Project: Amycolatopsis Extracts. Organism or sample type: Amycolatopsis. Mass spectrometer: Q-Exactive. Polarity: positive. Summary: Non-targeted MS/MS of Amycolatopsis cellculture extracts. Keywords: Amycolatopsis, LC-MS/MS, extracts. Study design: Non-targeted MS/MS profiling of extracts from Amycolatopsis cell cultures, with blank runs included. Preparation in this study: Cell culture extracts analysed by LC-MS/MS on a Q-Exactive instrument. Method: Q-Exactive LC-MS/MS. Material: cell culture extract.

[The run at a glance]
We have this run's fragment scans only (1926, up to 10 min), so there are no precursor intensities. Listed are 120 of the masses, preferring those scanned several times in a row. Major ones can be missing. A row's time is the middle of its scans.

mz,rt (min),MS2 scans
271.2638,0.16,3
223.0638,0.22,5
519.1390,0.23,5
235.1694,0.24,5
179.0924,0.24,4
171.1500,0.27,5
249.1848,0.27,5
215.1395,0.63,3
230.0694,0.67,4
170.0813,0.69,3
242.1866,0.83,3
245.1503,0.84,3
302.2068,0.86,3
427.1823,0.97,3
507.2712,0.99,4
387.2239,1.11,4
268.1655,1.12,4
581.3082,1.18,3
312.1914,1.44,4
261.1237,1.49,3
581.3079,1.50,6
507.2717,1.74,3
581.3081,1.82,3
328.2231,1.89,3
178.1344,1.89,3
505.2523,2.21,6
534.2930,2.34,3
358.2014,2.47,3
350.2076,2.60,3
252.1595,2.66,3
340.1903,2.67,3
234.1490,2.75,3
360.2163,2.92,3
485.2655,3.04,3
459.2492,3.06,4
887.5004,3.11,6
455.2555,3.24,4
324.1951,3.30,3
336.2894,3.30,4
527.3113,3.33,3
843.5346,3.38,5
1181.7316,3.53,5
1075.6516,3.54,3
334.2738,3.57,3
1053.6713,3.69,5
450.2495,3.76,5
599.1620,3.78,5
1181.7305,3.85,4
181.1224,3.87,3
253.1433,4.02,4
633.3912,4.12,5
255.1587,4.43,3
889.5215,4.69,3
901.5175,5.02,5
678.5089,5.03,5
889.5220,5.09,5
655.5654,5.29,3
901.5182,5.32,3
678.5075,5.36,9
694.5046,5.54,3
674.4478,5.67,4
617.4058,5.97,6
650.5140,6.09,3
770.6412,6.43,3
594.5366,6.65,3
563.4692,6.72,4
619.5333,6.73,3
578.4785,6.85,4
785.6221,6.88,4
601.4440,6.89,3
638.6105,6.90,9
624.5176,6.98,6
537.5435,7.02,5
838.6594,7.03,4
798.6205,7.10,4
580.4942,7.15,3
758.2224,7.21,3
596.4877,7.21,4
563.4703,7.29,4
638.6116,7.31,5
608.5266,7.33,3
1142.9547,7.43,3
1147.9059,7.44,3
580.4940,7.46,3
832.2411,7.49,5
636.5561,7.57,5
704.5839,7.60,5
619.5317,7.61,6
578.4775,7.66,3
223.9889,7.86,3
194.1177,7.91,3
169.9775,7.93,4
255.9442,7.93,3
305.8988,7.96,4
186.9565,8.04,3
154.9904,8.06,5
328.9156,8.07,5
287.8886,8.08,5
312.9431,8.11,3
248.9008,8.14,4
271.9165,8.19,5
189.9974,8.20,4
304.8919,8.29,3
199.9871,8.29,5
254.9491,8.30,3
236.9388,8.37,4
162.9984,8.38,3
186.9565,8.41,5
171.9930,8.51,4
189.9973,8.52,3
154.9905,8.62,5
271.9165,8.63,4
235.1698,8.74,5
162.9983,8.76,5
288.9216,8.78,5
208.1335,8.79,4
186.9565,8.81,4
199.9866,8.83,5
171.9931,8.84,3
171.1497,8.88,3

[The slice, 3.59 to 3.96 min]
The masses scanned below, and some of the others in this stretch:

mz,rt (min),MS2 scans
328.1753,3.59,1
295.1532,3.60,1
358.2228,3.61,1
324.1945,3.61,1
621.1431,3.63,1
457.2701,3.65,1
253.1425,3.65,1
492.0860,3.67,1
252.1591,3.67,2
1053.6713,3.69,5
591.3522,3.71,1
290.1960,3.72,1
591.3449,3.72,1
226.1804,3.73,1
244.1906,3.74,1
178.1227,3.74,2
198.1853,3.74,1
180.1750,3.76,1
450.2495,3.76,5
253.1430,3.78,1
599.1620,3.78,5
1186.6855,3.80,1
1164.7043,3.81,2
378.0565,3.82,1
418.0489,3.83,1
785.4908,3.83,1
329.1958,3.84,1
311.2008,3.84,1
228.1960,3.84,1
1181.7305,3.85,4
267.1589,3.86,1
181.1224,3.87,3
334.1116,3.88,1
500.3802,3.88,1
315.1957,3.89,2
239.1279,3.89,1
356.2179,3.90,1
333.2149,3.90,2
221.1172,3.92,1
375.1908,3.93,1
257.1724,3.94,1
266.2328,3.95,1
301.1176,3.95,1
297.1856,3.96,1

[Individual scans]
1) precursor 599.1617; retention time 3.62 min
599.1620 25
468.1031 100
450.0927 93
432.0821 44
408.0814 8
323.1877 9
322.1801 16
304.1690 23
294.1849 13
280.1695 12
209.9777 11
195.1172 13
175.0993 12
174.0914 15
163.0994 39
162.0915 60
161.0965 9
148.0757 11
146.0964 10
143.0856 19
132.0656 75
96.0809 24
Fragments with one fitting formula: 146.0964 C10H12N+, 143.0856 C11H11+, 132.0656 C5H10NO3+, 96.0809 C6H10N+. Formula: undetermined. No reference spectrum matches.

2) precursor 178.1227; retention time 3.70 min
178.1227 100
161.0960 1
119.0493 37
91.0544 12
Ion formula C11H16NO+; adduct and structure open.
Annotated peaks:
- 178.1227 C11H16NO+ (precursor)
- 119.0493 C8H7O+ (C3H9N lost)
- 91.0544 C7H7+ (C4H9NO lost)

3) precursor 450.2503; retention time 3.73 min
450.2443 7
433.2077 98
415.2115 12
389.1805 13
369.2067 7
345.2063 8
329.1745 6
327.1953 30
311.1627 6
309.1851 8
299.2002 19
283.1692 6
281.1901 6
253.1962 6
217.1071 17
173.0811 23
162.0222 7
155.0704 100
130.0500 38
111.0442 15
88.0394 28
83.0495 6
Tentative composition C24H36NO7+. This scan alone may not settle the call.
Annotated peaks:
- 450.2443 C24H36NO7+ (precursor)
- 415.2115 C24H31O6+ (H2O + NH3 lost)
- 369.2067 C23H29O4+
- 345.2063 C21H29O4+ (C3H7NO3 lost)
- 329.1745 C20H25O4+ (C4H11NO3 lost)
- 327.1953 C21H27O3+ (C3H9NO4 lost)
- 309.1851 C21H25O2+
- 299.2002 C20H27O2+ (C4H9NO5 lost)
- 283.1692 C19H23O2+ (C5H13NO5 lost)
- 281.1901 C20H25O+ (C4H11NO6 lost)
- 253.1962 C19H25+ (C5H11NO7 lost)
- 217.1071 C10H17O5+
- 173.0811 C8H13O4+
- 155.0704 C8H11O3+
- 111.0442 C6H7O2+
- 83.0495 C5H7O+

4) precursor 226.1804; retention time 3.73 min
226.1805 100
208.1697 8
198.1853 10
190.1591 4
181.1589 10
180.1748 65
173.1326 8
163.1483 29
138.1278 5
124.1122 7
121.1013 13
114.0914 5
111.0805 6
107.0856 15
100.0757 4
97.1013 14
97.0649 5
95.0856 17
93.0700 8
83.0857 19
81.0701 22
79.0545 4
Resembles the [M+H-H2O]+ spectrum of Brassylic acid (O=C(O)CCCCCCCCCCCC(=O)O, m/z 227.1642); the precursor differs by +HN -O. 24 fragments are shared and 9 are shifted. Ion formula C13H24NO2+. Suggests O replaced by NH (such as acid to amide). The formula is firmer than the structure.
Annotated peaks:
- 226.1805 C13H24NO2+ (precursor)
- 208.1697 C13H22NO+ (H2O lost)
- 190.1591 C13H20N+ (2 H2O lost)
- 181.1589 C12H21O+ (CH3NO lost)
- 180.1748 C12H22N+ (CH2O2 lost)
- 173.1326 C13H17+ (2 H2O + NH3 lost)
- 163.1483 C12H19+ (CH5NO2 lost)
- 138.1278 C9H16N+ (C4H8O2 lost)
- 124.1122 C8H14N+ (C5H10O2 lost)
- 121.1013 C9H13+ (C4H11NO2 lost)
- 114.0914 C6H12NO+ (C7H12O lost)
- 111.0805 C7H11O+ (C6H13NO lost)
- 107.0856 C8H11+ (C5H13NO2 lost)
- 100.0757 C5H10NO+ (C8H14O lost)
- 97.1013 C7H13+ (C6H11NO2 lost)
- 97.0649 C6H9O+ (C7H15NO lost)
- 95.0856 C7H11+ (C6H13NO2 lost)
- 93.0700 C7H9+ (C6H15NO2 lost)
- 83.0857 C6H11+ (C7H13NO2 lost)
- 81.0701 C6H9+ (C7H15NO2 lost)
- 79.0545 C6H7+ (C7H17NO2 lost)

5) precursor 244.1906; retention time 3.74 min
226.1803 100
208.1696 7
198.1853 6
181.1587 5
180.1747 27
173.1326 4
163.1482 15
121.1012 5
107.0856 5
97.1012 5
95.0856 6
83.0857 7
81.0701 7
Likely formula C13H25NO3 ([M+H]+, ion C13H26NO3+).
Possible structures for C13H25NO3 [M+H]+ (probability):
- 13-amino-13-oxotridecanoic acid, NC(=O)CCCCCCCCCCCC(=O)O (in silico) 21%
- something else 79%
Annotated peaks:
- 226.1803 C13H24NO2+ (H2O lost)
- 208.1696 C13H22NO+ (2 H2O lost)
- 198.1853 C12H24NO+ (CH2O2 lost)
- 181.1587 C12H21O+ (CH5NO2 lost)
- 180.1747 C12H22N+ (CH2O2 + H2O lost)
- 173.1326 C13H17+
- 163.1482 C12H19+
- 121.1012 C9H13+
- 107.0856 C8H11+
- 97.1012 C7H13+ (C6H13NO3 lost)
- 95.0856 C7H11+ (C6H15NO3 lost)
- 83.0857 C6H11+ (C7H15NO3 lost)
- 81.0701 C6H9+ (C7H17NO3 lost)

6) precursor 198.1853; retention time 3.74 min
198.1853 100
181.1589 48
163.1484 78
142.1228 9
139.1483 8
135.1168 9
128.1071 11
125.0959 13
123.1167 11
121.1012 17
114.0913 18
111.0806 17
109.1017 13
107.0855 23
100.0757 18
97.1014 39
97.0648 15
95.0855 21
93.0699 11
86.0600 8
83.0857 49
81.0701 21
Ion formula C12H24NO+; adduct and structure open.
Annotated peaks:
- 198.1853 C12H24NO+ (precursor)
- 181.1589 C12H21O+ (NH3 lost)
- 163.1484 C12H19+ (H2O + NH3 lost)
- 142.1228 C8H16NO+ (C4H8 lost)
- 139.1483 C10H19+ (C2H5NO lost)
- 135.1168 C10H15+
- 128.1071 C7H14NO+ (C5H10 lost)
- 125.0959 C8H13O+ (C4H11N lost)
- 123.1167 C9H15+ (C3H9NO lost)
- 121.1012 C9H13+
- 114.0913 C6H12NO+ (C6H12 lost)
- 111.0806 C7H11O+ (C5H13N lost)
- 109.1017 C8H13+ (C4H11NO lost)
- 107.0855 C8H11+
- 100.0757 C5H10NO+ (C7H14 lost)
- 97.1014 C7H13+ (C5H11NO lost)
- 97.0648 C6H9O+ (C6H15N lost)
- 95.0855 C7H11+ (C5H13NO lost)
- 93.0699 C7H9+
- 86.0600 C4H8NO+ (C8H16 lost)
- 83.0857 C6H11+ (C6H13NO lost)
- 81.0701 C6H9+ (C6H15NO lost)

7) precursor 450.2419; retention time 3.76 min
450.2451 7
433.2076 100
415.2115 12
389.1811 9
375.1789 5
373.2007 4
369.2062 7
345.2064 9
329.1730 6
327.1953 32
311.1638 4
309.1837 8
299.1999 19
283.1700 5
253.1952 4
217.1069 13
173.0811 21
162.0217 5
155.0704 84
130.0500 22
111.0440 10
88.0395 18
Fragments with one fitting formula: 130.0500 C5H8NO3+, 88.0395 C3H6NO2+. Formula: undetermined. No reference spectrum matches.

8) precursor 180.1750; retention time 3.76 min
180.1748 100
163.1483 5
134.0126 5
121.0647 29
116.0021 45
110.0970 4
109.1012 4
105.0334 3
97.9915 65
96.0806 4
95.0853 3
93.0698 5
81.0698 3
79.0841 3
Ion formula C12H22N+; adduct and structure open. This scan alone may not settle the call. Much of the strong signal is not assigned to this ion.

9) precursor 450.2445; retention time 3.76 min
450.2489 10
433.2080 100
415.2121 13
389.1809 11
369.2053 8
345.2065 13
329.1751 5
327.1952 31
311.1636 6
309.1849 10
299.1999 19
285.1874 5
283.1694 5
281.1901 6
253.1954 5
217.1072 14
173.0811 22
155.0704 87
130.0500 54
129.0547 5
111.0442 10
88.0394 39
Fragments with one fitting formula: 130.0500 C5H8NO3+, 88.0394 C3H6NO2+. Formula: undetermined. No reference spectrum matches.

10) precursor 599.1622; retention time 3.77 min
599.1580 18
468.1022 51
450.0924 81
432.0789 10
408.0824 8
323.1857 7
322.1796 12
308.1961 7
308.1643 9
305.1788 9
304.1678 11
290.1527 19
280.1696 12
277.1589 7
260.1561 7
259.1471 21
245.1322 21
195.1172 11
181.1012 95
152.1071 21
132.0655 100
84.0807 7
Fragments with one fitting formula: 132.0655 C5H10NO3+, 84.0807 C5H10N+. Formula: undetermined. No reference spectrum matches.

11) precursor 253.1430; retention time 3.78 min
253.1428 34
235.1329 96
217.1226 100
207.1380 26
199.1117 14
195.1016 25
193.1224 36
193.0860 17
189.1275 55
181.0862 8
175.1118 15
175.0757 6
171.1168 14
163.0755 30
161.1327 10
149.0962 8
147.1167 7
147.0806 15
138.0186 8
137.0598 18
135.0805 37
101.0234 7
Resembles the [M+H]+ spectrum of 14-Hydroxy-Parthenolide (C=C1C(=O)OC2C1CCC(CO)=CCCC1(C)OC21, m/z 265.1434); the precursor differs by -C. 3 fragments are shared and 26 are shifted. That gives C14H20O4 ([M+H]+). Treat the relationship as a lead only.
Annotated peaks:
- 253.1428 C14H21O4+ (precursor)
- 235.1329 C14H19O3+ (H2O lost)
- 217.1226 C14H17O2+ (2 H2O lost)
- 207.1380 C13H19O2+ (CH2O2 lost)
- 199.1117 C14H15O+ (3 H2O lost)
- 195.1016 C11H15O3+ (C3H6O lost)
- 193.1224 C12H17O2+ (C2H4O2 lost)
- 189.1275 C13H17O+ (CH2O2 + H2O lost)
- 175.1118 C12H15O+ (C2H6O3 lost)
- 175.0757 C11H11O2+
- 171.1168 C13H15+
- 161.1327 C12H17+ (C2H4O4 lost)
- 149.0962 C10H13O+ (C4H8O3 lost)
- 147.1167 C11H15+ (C3H6O4 lost)
- 147.0806 C10H11O+ (C4H10O3 lost)
- 137.0598 C8H9O2+ (C6H12O2 lost)
- 135.0805 C9H11O+ (C5H10O3 lost)

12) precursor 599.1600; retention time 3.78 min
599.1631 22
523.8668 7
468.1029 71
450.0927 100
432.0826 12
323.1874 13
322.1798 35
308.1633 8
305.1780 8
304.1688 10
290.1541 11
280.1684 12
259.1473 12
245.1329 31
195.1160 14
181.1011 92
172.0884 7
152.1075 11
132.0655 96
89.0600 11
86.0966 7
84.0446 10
Fragments with one fitting formula: 152.1075 C9H14NO+, 132.0655 C5H10NO3+, 89.0600 C4H9O2+, 86.0966 C5H12N+, 84.0446 C4H6NO+. Formula: undetermined. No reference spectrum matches.

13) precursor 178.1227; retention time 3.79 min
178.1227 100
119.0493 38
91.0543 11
Ion formula C11H16NO+; adduct and structure open.
Annotated peaks:
- 178.1227 C11H16NO+ (precursor)
- 119.0493 C8H7O+ (C3H9N lost)
- 91.0543 C7H7+ (C4H9NO lost)

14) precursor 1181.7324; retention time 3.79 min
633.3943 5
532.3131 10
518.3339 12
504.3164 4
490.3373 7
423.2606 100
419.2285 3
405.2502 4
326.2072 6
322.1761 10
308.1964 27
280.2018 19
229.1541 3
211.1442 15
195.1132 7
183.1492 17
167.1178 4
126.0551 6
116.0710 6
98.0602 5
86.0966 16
Fragments with one fitting formula: 116.0710 C5H10NO2+, 86.0966 C5H12N+. Formula: undetermined. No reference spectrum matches.

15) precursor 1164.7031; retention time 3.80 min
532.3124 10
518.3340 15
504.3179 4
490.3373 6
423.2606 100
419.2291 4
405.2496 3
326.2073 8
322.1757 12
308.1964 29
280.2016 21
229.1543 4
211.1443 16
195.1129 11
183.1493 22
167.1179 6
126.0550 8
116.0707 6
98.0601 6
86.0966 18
Fragments with one fitting formula: 116.0707 C5H10NO2+, 86.0966 C5H12N+. Formula: undetermined. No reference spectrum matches.

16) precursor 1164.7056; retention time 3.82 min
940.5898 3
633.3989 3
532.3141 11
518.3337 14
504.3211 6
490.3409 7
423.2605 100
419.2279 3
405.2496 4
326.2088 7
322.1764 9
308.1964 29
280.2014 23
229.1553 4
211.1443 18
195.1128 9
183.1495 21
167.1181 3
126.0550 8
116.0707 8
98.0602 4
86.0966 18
Fragments with one fitting formula: 116.0707 C5H10NO2+, 86.0966 C5H12N+. Formula: undetermined. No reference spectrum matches.

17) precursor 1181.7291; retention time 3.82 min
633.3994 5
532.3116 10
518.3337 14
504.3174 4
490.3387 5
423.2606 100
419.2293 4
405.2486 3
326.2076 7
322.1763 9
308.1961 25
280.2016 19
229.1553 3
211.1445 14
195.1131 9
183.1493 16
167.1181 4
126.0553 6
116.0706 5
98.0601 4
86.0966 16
Fragments with one fitting formula: 126.0553 C6H8NO2+, 86.0966 C5H12N+. Formula: undetermined. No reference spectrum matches.

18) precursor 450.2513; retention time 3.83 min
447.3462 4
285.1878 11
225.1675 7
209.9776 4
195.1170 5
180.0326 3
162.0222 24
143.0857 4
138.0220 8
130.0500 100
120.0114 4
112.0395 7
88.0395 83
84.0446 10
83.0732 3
Tentative composition C24H36NO7+. This scan alone may not settle the call.
Annotated peaks:
- 195.1170 C15H15+
- 143.0857 C11H11+

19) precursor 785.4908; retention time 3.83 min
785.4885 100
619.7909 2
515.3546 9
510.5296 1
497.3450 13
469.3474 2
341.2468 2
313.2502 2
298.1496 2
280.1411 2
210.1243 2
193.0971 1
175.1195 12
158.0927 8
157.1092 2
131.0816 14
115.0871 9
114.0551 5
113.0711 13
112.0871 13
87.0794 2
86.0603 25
Tentative composition C35H65N10O10+.
Annotated peaks:
- 785.4885 C35H65N10O10+ (precursor)
- 313.2502 C17H33N2O3+
- 298.1496 C11H24NO8+
- 280.1411 C12H18N5O3+
- 210.1243 C10H16N3O2+
- 193.0971 C10H13N2O2+
- 175.1195 C6H15N4O2+
- 158.0927 C6H12N3O2+
- 157.1092 C6H13N4O+
- 131.0816 C5H11N2O2+
- 115.0871 C5H11N2O+
- 114.0551 C5H8NO2+
- 113.0711 C5H9N2O+
- 112.0871 C5H10N3+
- 86.0603 C4H8NO+

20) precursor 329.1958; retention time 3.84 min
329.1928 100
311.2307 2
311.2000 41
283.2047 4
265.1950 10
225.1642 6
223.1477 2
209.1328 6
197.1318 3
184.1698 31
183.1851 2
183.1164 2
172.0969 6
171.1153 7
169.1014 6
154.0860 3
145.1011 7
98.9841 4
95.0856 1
Formula: undetermined. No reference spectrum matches.

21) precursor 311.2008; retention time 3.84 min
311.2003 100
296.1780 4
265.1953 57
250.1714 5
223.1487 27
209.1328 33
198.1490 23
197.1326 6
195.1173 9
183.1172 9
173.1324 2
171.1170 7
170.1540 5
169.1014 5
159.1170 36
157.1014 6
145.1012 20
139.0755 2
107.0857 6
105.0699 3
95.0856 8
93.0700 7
Ion formula C21H27O2+; adduct and structure open.
Annotated peaks:
- 311.2003 C21H27O2+ (precursor)
- 265.1953 C20H25+ (CH2O2 lost)
- 223.1487 C17H19+ (C4H8O2 lost)
- 209.1328 C16H17+ (C5H10O2 lost)
- 197.1326 C15H17+ (C6H10O2 lost)
- 195.1173 C15H15+ (C6H12O2 lost)
- 183.1172 C14H15+ (C7H12O2 lost)
- 171.1170 C13H15+ (C8H12O2 lost)
- 169.1014 C13H13+ (C8H14O2 lost)
- 159.1170 C12H15+ (C9H12O2 lost)
- 157.1014 C12H13+ (C9H14O2 lost)
- 145.1012 C11H13+ (C10H14O2 lost)
- 107.0857 C8H11+
- 105.0699 C8H9+
- 95.0856 C7H11+
- 93.0700 C7H9+

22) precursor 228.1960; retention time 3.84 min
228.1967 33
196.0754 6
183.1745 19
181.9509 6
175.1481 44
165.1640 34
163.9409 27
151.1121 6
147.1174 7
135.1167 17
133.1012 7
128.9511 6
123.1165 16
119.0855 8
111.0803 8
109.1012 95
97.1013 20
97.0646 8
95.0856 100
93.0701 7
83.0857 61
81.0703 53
Ion formula C13H26NO2+; adduct and structure open.
Annotated peaks:
- 228.1967 C13H26NO2+ (precursor)
- 183.1745 C12H23O+ (CH3NO lost)
- 175.1481 C13H19+ (2 H2O + NH3 lost)
- 165.1640 C12H21+ (CH5NO2 lost)
- 151.1121 C10H15O+
- 147.1174 C11H15+
- 135.1167 C10H15+
- 133.1012 C10H13+
- 123.1165 C9H15+ (C4H11NO2 lost)
- 119.0855 C9H11+
- 111.0803 C7H11O+ (C6H15NO lost)
- 109.1012 C8H13+ (C5H13NO2 lost)
- 97.1013 C7H13+ (C6H13NO2 lost)
- 97.0646 C6H9O+ (C7H17NO lost)
- 95.0856 C7H11+ (C6H15NO2 lost)
- 93.0701 C7H9+
- 83.0857 C6H11+ (C7H15NO2 lost)
- 81.0703 C6H9+ (C7H17NO2 lost)

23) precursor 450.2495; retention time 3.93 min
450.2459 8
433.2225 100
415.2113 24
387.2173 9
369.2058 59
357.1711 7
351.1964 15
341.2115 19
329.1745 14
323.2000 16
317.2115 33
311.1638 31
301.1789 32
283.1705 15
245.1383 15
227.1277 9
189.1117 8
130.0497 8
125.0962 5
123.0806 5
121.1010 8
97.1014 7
Likely formula C24H32O7 ([M+NH4]+, ion C24H36NO7+).
Annotated peaks:
- 450.2459 C24H36NO7+ (precursor)
- 433.2225 C24H33O7+ (NH3 lost)
- 415.2113 C24H31O6+ (H2O + NH3 lost)
- 387.2173 C23H31O5+ (CH5NO2 lost)
- 369.2058 C23H29O4+
- 357.1711 C21H25O5+
- 351.1964 C23H27O3+
- 341.2115 C22H29O3+ (C2H7NO4 lost)
- 329.1745 C20H25O4+ (C4H11NO3 lost)
- 323.2000 C22H27O2+
- 317.2115 C20H29O3+ (C4H7NO4 lost)
- 301.1789 C19H25O3+ (C5H11NO4 lost)
- 283.1705 C19H23O2+ (C5H13NO5 lost)
- 245.1383 C12H21O5+
- 227.1277 C12H19O4+
- 189.1117 C9H17O4+
- 125.0962 C8H13O+
- 123.0806 C8H11O+
- 121.1010 C9H13+
- 97.1014 C7H13+

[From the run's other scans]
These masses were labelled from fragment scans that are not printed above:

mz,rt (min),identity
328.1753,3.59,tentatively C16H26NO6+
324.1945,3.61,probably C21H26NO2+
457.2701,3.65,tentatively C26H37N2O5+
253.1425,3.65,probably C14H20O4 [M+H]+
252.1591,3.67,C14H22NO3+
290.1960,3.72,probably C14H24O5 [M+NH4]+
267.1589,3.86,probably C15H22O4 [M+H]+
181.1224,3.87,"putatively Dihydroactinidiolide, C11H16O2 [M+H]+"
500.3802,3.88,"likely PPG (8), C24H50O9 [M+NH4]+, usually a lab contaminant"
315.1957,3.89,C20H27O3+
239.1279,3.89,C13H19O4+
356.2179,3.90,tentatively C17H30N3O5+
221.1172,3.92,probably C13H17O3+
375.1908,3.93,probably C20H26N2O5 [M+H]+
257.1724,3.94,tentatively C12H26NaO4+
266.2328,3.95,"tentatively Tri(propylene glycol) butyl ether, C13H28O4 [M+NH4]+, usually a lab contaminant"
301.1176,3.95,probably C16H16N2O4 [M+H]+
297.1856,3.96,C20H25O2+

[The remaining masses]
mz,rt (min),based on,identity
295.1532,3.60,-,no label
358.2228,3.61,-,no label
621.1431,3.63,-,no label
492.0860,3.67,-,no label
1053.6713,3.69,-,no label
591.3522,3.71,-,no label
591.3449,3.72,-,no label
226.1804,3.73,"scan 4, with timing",probably [M+H-H2O]+ of the molecule that gives 244.1906 (C13H25NO3)
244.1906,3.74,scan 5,probably C13H25NO3 [M+H]+
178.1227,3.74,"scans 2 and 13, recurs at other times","C11H16NO+ (perhaps background, or a peak's tail)"
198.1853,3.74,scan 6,C12H24NO+
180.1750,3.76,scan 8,probably C12H22N+ (the spectrum may be mixed)
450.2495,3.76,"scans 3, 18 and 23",probably C24H32O7 [M+NH4]+
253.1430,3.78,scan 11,probably C14H20O4 [M+H]+
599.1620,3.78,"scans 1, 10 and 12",no label
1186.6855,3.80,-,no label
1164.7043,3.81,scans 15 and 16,no label
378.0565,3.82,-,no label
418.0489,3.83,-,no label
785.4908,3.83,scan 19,tentatively C35H65N10O10+
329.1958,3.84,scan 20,no label
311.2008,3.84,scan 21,C21H27O2+
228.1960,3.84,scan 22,C13H26NO2+
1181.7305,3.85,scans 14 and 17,no label
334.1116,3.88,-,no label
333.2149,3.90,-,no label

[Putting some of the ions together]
- At 3.74 min, 2 masses probably come from one molecule, C13H25NO3: 244.1906 [M+H]+ and 226.1804 [M+H-H2O]+.